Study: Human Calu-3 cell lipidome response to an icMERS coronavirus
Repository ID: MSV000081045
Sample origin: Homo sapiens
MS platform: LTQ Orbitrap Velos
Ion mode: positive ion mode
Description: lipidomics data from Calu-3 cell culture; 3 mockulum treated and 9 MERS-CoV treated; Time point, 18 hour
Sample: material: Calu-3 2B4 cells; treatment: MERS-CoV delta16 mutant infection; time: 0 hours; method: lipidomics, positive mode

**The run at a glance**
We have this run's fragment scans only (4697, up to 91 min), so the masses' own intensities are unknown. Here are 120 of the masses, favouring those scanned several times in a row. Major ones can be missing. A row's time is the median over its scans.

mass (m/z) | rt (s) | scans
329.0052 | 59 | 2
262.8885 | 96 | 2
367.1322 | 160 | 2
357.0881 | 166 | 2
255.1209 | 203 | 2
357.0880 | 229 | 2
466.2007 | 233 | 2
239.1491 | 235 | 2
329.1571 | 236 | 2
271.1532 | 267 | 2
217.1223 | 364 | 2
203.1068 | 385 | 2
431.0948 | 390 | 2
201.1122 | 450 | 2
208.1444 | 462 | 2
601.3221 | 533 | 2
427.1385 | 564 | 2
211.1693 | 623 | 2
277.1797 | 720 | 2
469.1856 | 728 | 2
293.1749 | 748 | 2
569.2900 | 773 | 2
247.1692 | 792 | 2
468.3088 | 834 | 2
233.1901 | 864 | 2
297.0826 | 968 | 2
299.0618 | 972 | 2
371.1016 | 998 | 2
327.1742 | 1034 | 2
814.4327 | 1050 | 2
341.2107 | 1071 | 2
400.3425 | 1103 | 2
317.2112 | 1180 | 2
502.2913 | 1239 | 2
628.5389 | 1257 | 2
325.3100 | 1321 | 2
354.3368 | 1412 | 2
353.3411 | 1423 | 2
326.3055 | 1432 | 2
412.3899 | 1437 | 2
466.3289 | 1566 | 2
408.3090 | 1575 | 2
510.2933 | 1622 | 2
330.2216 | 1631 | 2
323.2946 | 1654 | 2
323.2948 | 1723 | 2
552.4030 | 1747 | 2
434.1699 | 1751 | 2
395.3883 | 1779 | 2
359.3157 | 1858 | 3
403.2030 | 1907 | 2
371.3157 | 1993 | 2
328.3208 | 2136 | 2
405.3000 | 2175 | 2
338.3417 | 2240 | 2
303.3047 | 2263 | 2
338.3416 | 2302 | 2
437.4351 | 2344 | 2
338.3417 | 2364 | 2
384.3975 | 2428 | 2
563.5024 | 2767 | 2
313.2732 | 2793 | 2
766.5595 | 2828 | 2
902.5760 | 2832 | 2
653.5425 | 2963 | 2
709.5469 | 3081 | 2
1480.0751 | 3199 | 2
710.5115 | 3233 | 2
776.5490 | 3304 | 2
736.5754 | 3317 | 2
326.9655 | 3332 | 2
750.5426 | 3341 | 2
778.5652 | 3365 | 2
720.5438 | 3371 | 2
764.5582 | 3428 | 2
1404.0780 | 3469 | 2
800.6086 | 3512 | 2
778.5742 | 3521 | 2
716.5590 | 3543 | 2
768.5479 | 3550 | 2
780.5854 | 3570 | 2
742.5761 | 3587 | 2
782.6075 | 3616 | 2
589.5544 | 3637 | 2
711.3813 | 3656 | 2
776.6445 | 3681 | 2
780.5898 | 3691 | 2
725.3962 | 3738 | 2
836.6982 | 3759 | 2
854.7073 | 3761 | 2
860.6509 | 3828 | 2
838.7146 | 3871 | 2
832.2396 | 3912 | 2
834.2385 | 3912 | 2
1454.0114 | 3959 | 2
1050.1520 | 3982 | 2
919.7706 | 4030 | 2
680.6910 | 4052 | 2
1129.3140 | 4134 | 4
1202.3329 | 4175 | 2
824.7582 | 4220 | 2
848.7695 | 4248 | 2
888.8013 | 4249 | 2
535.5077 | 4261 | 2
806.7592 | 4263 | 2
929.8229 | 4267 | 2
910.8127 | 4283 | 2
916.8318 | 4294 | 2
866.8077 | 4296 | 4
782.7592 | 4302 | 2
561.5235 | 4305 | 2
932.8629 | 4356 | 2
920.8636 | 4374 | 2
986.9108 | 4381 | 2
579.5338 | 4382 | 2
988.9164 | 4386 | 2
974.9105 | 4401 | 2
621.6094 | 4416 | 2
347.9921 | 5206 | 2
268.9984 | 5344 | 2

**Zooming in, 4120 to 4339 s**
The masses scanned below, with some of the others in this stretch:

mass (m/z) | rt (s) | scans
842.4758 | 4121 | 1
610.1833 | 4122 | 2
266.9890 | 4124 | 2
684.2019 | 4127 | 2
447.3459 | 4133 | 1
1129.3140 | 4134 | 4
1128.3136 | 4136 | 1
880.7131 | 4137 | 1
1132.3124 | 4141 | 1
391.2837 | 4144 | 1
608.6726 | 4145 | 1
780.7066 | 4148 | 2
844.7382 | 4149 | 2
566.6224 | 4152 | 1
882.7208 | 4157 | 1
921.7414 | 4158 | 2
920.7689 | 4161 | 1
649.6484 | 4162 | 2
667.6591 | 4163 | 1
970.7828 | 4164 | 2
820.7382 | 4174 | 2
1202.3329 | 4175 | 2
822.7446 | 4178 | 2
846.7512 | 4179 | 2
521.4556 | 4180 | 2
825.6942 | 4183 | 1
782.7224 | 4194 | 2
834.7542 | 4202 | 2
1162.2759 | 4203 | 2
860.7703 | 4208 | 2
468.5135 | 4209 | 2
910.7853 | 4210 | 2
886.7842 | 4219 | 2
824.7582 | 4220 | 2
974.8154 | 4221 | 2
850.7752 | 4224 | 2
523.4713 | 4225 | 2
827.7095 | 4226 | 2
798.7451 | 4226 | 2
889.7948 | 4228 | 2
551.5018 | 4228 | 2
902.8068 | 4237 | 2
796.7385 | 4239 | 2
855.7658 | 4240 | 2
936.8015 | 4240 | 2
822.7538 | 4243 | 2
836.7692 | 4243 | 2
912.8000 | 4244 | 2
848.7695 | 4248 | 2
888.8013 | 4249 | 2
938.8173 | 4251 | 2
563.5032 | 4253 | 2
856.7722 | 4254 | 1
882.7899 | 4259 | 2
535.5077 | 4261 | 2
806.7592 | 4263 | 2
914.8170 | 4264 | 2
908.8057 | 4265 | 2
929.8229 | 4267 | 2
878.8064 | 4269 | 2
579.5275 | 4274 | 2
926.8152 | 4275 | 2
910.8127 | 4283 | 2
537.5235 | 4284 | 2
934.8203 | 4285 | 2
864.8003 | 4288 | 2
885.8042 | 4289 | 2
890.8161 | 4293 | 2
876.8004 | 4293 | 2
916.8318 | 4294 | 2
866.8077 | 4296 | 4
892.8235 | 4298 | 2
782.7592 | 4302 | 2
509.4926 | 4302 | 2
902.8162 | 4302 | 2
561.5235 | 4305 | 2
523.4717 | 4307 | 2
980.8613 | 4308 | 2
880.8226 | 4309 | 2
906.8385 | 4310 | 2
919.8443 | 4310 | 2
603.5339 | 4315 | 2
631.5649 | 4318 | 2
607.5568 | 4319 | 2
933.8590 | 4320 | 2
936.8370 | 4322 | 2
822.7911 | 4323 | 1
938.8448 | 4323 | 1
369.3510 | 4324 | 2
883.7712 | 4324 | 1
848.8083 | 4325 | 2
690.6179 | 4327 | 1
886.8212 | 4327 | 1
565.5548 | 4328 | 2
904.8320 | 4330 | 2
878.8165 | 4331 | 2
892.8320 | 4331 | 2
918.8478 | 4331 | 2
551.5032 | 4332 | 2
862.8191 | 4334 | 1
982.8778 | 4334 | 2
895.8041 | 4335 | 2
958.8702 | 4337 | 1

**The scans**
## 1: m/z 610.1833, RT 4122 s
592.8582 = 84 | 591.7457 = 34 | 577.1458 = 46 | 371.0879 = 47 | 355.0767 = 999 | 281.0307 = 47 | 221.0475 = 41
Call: Reads as siloxane background ion. This scan alone may not settle the call.

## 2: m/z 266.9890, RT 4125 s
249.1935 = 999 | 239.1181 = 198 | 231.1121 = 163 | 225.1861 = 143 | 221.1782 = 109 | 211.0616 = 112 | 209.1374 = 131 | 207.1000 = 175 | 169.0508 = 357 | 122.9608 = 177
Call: Reads as inorganic or metal-containing ion. This scan alone may not settle the call.

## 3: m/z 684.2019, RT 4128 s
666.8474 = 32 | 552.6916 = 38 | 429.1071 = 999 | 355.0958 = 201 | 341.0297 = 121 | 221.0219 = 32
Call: Reads as siloxane background ion. This scan alone may not settle the call.

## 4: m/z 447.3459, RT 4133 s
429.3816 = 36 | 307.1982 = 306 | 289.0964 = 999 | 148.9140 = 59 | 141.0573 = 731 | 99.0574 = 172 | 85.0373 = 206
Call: Best ion formula, uncertain: C28H47O4+. This scan alone may not settle the call. Some main peaks are unassigned, so the spectrum may be mixed.

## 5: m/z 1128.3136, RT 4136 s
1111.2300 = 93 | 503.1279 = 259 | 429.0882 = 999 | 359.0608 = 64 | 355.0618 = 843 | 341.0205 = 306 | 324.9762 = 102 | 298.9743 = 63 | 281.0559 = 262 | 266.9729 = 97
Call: Reads as siloxane background ion.

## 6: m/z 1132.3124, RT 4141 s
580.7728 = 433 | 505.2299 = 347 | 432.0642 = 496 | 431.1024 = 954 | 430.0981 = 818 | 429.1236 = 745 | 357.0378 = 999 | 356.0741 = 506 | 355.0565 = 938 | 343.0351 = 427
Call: Reads as siloxane background ion. This scan alone may not settle the call.

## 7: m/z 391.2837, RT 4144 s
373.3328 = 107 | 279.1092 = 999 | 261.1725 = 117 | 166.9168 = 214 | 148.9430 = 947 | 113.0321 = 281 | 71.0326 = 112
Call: Best ion formula, uncertain: C24H39O4+. This scan alone may not settle the call. Some main peaks are unassigned, so the spectrum may be mixed.

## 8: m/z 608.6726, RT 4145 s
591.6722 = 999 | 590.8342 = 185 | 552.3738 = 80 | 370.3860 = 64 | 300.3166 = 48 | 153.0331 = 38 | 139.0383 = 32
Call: Best ion formula, uncertain: C41H86NO+.

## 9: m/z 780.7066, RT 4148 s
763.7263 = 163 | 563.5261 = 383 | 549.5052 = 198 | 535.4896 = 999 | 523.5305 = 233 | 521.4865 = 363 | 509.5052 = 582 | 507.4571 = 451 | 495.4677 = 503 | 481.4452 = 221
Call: The ion is C48H94NO6+. This scan alone may not settle the call.

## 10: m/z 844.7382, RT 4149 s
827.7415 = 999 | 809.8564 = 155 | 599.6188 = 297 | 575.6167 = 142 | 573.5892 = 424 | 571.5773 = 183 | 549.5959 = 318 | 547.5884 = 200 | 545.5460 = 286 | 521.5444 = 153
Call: Best ion formula, uncertain: C53H98NO6+.

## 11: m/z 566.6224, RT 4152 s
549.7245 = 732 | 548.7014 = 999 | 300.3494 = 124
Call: The ion is C38H80NO+. This scan alone may not settle the call.

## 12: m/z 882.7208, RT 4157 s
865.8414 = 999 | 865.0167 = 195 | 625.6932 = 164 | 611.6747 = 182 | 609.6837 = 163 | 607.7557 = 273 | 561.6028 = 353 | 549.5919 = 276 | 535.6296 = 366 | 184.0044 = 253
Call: Best ion formula, uncertain: C50H100NNaO7P+. What was isolated is the M+2 isotope of that ion.

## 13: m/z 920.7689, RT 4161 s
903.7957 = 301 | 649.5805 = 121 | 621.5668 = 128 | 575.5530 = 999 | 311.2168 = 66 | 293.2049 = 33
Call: Best ion formula, uncertain: C59H102NO6+.
Assigned peaks: 575.5530 C42H71+; 649.5805 C44H75NO2+•

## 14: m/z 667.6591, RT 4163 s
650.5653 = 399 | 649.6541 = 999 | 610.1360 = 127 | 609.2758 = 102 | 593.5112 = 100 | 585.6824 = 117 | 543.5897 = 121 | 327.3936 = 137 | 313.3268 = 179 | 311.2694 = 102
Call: Best ion formula, uncertain: C43H87O4+. This scan alone may not settle the call.

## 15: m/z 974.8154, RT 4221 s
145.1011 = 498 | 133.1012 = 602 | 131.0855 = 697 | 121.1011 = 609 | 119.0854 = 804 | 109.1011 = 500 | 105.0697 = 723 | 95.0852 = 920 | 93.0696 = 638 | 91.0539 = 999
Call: Best ion formula, uncertain: C63H108NO6+.
Assigned peaks: 91.0539 C7H7+; 93.0696 C7H9+; 95.0852 C7H11+; 105.0697 C8H9+; 109.1011 C8H13+; 119.0854 C9H11+; 121.1011 C9H13+; 131.0855 C10H11+; 133.1012 C10H13+; 145.1011 C11H13+

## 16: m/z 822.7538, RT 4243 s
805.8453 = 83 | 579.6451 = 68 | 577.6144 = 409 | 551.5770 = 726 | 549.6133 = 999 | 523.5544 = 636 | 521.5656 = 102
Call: Best ion formula, uncertain: C51H100NO6+. This scan alone may not settle the call.

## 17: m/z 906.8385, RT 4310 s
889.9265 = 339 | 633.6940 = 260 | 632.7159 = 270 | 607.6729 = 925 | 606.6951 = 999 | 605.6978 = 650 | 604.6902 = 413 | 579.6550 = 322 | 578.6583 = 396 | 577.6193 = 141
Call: Best ion formula, uncertain: C57H110NO6+. What was isolated is the M+2 isotope of that ion.

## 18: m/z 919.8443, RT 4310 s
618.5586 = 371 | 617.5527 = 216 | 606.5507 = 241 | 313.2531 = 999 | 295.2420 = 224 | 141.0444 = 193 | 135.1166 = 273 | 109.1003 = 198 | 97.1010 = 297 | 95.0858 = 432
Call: By mass alone: 141.0444 C9H5N2+, 135.1166 C10H15+, 97.1010 C7H13+, 95.0858 C7H11+.

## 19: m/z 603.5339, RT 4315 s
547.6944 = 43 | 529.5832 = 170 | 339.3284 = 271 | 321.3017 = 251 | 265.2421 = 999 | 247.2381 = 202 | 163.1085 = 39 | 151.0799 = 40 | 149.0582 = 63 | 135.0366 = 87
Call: Best ion formula, uncertain: C39H71O4+.

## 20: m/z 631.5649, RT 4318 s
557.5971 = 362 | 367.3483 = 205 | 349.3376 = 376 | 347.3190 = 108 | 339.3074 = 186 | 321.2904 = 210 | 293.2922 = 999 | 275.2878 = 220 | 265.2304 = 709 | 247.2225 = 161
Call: Best ion formula, uncertain: C41H75O4+. This scan alone may not settle the call.

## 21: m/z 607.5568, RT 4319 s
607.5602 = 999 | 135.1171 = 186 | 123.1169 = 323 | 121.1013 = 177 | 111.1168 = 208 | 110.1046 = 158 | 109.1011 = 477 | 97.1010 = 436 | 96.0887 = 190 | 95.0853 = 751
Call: By mass alone: 135.1171 C10H15+, 123.1169 C9H15+, 121.1013 C9H13+, 111.1168 C8H15+, 109.1011 C8H13+, 97.1010 C7H13+, 95.0853 C7H11+. Ranked ion formulas (unconfirmed): C41H71N2O+ 0.11.

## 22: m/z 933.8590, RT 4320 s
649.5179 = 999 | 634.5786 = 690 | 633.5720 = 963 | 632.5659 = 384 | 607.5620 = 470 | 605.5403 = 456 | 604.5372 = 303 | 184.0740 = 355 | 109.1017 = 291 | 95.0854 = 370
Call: By mass alone: 109.1017 C8H13+, 95.0854 C7H11+.

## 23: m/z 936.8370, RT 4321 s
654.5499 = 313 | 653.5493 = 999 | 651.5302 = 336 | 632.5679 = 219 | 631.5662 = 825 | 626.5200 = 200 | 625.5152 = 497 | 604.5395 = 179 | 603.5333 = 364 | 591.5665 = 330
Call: Best ion formula, uncertain: C61H110NO5+.
Assigned peaks: 603.5333 C39H71O4+; 631.5662 C41H75O4+; 653.5493 C43H73O4+

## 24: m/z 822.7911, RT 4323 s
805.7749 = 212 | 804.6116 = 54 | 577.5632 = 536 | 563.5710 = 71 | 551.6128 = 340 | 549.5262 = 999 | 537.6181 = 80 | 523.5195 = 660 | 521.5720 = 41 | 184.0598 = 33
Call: Best ion formula, uncertain: C52H104NO5+. This scan alone may not settle the call.

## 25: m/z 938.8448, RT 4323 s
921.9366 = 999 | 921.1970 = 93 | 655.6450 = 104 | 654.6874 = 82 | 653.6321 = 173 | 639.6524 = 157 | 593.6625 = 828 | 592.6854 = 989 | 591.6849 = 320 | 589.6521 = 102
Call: Best ion formula, uncertain: C61H110NO5+. What was isolated is the M+2 isotope of that ion.

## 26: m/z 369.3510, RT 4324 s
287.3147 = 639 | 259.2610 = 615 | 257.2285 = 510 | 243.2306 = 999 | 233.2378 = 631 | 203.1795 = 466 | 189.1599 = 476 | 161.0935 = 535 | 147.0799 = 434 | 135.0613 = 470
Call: The ion is C27H45+. This scan alone may not settle the call. Some main peaks are unassigned, so the spectrum may be mixed.

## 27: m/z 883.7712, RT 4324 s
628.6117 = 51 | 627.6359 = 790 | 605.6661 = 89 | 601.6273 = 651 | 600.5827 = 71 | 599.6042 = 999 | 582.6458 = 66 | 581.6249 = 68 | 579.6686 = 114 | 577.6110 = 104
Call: The ion is C55H104NaO6+. This scan alone may not settle the call.

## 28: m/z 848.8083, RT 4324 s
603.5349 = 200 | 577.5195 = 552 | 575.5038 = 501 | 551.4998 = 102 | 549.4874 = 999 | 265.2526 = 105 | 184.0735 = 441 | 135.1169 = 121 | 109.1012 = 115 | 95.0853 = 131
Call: By mass alone: 135.1169 C10H15+, 109.1012 C8H13+, 95.0853 C7H11+. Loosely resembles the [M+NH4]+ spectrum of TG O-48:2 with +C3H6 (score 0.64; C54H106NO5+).

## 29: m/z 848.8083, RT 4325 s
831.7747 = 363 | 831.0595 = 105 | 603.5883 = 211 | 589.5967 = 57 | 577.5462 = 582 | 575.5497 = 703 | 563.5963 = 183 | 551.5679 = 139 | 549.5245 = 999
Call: Best ion formula, uncertain: C54H106NO5+.

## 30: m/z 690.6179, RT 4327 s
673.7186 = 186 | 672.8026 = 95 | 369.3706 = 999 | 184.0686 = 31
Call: Best ion formula, uncertain: C47H80NO2+. This scan alone may not settle the call.

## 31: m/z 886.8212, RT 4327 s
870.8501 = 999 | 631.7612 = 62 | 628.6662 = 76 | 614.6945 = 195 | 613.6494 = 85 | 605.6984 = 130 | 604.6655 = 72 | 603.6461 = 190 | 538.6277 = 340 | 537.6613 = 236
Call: Best ion formula, uncertain: C57H108NO5+. This scan alone may not settle the call.

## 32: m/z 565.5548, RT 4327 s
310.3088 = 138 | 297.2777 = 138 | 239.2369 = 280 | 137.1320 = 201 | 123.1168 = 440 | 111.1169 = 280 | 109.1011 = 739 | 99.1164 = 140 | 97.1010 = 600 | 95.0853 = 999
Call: Ranked ion formulas (unconfirmed): C37H73O3+ 0.86. Top candidate: [M+H]+ of C37H72O3. Under C37H73O3+: peaks explained: 297.2777 C19H37O2+, 239.2369 C16H31O+, 137.1320 C10H17+, 123.1168 C9H15+, 111.1169 C8H15+, 109.1011 C8H13+, 99.1164 C7H15+, 97.1010 C7H13+, 95.0853 C7H11+.

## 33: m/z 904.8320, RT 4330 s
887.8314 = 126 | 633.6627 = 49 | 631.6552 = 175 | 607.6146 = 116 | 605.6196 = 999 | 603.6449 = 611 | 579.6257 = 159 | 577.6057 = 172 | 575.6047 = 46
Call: Best ion formula, uncertain: C57H110NO6+. This scan alone may not settle the call.

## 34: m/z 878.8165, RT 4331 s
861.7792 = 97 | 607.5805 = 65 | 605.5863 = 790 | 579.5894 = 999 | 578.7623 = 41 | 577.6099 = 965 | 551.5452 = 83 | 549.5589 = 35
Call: Best ion formula, uncertain: C55H108NO6+. This scan alone may not settle the call.

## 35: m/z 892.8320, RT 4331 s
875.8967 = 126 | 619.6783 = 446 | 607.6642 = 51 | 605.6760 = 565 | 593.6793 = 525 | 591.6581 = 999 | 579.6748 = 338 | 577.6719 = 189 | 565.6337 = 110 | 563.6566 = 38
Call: Best ion formula, uncertain: C56H110NO6+.

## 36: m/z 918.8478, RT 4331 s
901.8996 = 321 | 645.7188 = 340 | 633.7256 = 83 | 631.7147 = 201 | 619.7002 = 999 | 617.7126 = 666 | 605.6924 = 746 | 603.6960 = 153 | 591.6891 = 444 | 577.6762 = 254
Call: The ion is C58H112NO6+. This scan alone may not settle the call.

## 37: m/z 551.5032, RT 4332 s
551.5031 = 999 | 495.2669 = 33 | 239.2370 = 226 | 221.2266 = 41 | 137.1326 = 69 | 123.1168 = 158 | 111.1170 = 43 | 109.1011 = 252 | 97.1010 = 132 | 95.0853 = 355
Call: The ion is C35H67O4+. Likely class: Glycerolipids.
Assigned peaks: 95.0853 C7H11+; 97.1010 C7H13+; 109.1011 C8H13+; 111.1170 C8H15+; 123.1168 C9H15+; 137.1326 C10H17+; 221.2266 C16H29+; 239.2370 C16H31O+; 551.5031 C35H67O4+ (precursor)

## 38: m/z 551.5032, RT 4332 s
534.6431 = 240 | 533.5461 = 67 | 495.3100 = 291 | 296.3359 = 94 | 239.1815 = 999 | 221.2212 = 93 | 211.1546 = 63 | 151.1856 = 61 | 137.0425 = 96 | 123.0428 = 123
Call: The ion is C35H67O4+. This scan alone may not settle the call.

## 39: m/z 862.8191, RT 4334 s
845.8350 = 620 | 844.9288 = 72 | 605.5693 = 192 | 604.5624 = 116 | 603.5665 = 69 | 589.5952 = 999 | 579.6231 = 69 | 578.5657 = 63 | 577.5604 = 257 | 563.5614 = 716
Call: Best ion formula, uncertain: C55H108NO5+. This scan alone may not settle the call.

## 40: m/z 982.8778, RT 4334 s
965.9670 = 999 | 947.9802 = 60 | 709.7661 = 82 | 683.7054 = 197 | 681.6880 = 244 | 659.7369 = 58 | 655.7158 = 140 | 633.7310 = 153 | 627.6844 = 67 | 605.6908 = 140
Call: Best ion formula, uncertain: C63H116NO6+. Some main peaks are unassigned, so the spectrum may be mixed.

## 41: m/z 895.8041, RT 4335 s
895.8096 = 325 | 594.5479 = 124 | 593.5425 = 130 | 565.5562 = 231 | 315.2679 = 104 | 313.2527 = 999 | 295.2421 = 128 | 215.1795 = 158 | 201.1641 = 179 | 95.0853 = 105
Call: By mass alone: 95.0853 C7H11+.

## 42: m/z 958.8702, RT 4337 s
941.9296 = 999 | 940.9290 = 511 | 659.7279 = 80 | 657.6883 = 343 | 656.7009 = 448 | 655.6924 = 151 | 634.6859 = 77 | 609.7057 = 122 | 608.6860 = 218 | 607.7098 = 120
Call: Best ion formula, uncertain: C61H114NO6+. What was isolated is the M+2 isotope of that ion.

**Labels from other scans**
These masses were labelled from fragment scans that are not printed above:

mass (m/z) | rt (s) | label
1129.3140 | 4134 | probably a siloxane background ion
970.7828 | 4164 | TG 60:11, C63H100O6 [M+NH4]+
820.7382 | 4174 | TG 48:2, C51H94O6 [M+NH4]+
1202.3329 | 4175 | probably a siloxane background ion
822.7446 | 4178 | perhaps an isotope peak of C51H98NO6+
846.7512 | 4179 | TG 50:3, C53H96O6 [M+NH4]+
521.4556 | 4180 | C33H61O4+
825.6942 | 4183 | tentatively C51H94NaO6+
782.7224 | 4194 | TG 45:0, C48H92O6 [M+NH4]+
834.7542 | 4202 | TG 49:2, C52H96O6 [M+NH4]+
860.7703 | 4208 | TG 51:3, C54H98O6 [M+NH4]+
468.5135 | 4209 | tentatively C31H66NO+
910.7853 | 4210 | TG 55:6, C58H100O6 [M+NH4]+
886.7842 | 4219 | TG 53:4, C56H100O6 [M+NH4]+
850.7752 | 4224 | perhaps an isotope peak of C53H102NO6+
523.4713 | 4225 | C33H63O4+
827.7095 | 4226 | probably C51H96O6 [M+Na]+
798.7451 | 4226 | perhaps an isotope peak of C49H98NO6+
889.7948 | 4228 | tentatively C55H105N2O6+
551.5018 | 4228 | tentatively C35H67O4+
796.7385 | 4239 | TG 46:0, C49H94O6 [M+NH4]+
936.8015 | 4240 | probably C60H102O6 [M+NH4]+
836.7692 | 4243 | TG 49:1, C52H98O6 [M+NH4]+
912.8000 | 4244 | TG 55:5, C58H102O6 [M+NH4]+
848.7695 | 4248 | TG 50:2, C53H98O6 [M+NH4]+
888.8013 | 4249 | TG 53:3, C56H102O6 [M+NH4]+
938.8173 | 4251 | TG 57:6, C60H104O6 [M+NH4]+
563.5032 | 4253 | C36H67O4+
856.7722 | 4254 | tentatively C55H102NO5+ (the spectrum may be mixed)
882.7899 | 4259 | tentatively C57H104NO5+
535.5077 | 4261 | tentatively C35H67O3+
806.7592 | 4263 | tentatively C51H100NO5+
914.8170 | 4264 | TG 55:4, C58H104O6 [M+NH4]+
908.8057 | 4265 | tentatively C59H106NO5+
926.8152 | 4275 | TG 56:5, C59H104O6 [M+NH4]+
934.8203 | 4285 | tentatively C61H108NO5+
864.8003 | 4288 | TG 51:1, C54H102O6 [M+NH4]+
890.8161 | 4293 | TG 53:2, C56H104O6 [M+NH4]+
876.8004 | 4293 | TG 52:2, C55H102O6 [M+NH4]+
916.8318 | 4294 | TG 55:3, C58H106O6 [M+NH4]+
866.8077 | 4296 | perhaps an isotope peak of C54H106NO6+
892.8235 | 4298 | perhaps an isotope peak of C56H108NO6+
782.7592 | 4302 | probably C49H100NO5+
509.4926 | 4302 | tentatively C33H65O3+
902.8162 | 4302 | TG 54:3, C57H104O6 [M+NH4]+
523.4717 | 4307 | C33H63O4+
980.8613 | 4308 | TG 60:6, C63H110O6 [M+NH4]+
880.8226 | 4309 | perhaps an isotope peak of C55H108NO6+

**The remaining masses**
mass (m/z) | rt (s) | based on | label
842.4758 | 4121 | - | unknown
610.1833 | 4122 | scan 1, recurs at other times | probably a siloxane background ion (perhaps background, or a peak's tail)
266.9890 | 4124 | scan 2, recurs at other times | probably an inorganic or metal-containing ion (perhaps background, or a peak's tail)
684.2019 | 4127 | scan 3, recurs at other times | probably a siloxane background ion (perhaps background, or a peak's tail)
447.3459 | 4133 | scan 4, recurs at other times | tentatively C28H47O4+ (the spectrum may be mixed) (perhaps background, or a peak's tail)
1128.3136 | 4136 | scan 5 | probably a siloxane background ion
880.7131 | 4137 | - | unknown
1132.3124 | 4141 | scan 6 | probably a siloxane background ion
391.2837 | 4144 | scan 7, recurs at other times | tentatively C24H39O4+ (the spectrum may be mixed) (perhaps background, or a peak's tail)
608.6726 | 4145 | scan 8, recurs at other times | tentatively C41H86NO+ (perhaps background, or a peak's tail)
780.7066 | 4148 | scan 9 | probably C48H94NO6+
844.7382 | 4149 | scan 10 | tentatively C53H98NO6+
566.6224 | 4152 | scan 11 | probably C38H80NO+
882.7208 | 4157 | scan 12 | perhaps an isotope peak of C50H100NNaO7P+
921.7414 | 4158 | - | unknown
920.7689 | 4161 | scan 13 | tentatively C59H102NO6+
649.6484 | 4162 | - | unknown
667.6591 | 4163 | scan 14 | tentatively C43H87O4+
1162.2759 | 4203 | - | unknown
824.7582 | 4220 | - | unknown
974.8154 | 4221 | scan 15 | tentatively C63H108NO6+
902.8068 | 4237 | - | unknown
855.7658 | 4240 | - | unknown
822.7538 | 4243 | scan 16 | tentatively C51H100NO6+
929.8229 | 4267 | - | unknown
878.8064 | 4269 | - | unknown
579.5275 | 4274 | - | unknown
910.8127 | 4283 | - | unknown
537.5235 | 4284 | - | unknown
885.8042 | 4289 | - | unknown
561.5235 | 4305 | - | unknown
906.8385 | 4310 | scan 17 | perhaps an isotope peak of C57H110NO6+
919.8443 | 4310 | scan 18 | unknown
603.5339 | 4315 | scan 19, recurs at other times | tentatively C39H71O4+ (perhaps background, or a peak's tail)
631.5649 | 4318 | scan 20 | tentatively C41H75O4+
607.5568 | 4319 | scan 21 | unknown
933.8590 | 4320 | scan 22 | unknown
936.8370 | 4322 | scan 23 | tentatively C61H110NO5+
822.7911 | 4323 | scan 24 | tentatively C52H104NO5+
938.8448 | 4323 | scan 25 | perhaps an isotope peak of C61H110NO5+
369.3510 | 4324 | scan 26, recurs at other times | probably C27H45+ (the spectrum may be mixed) (perhaps background, or a peak's tail)
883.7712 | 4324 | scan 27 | probably C55H104NaO6+
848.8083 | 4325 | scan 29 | tentatively C54H106NO5+
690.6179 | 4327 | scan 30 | tentatively C47H80NO2+
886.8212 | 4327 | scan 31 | tentatively C57H108NO5+
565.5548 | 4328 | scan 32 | unknown
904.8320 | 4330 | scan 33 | tentatively C57H110NO6+
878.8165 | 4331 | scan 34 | tentatively C55H108NO6+
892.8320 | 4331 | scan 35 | tentatively C56H110NO6+
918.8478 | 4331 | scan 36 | probably C58H112NO6+
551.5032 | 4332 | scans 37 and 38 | C35H67O4+
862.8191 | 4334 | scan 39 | tentatively C55H108NO5+
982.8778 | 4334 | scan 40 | tentatively C63H116NO6+ (the spectrum may be mixed)
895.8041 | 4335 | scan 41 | unknown
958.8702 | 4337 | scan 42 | perhaps an isotope peak of C61H114NO6+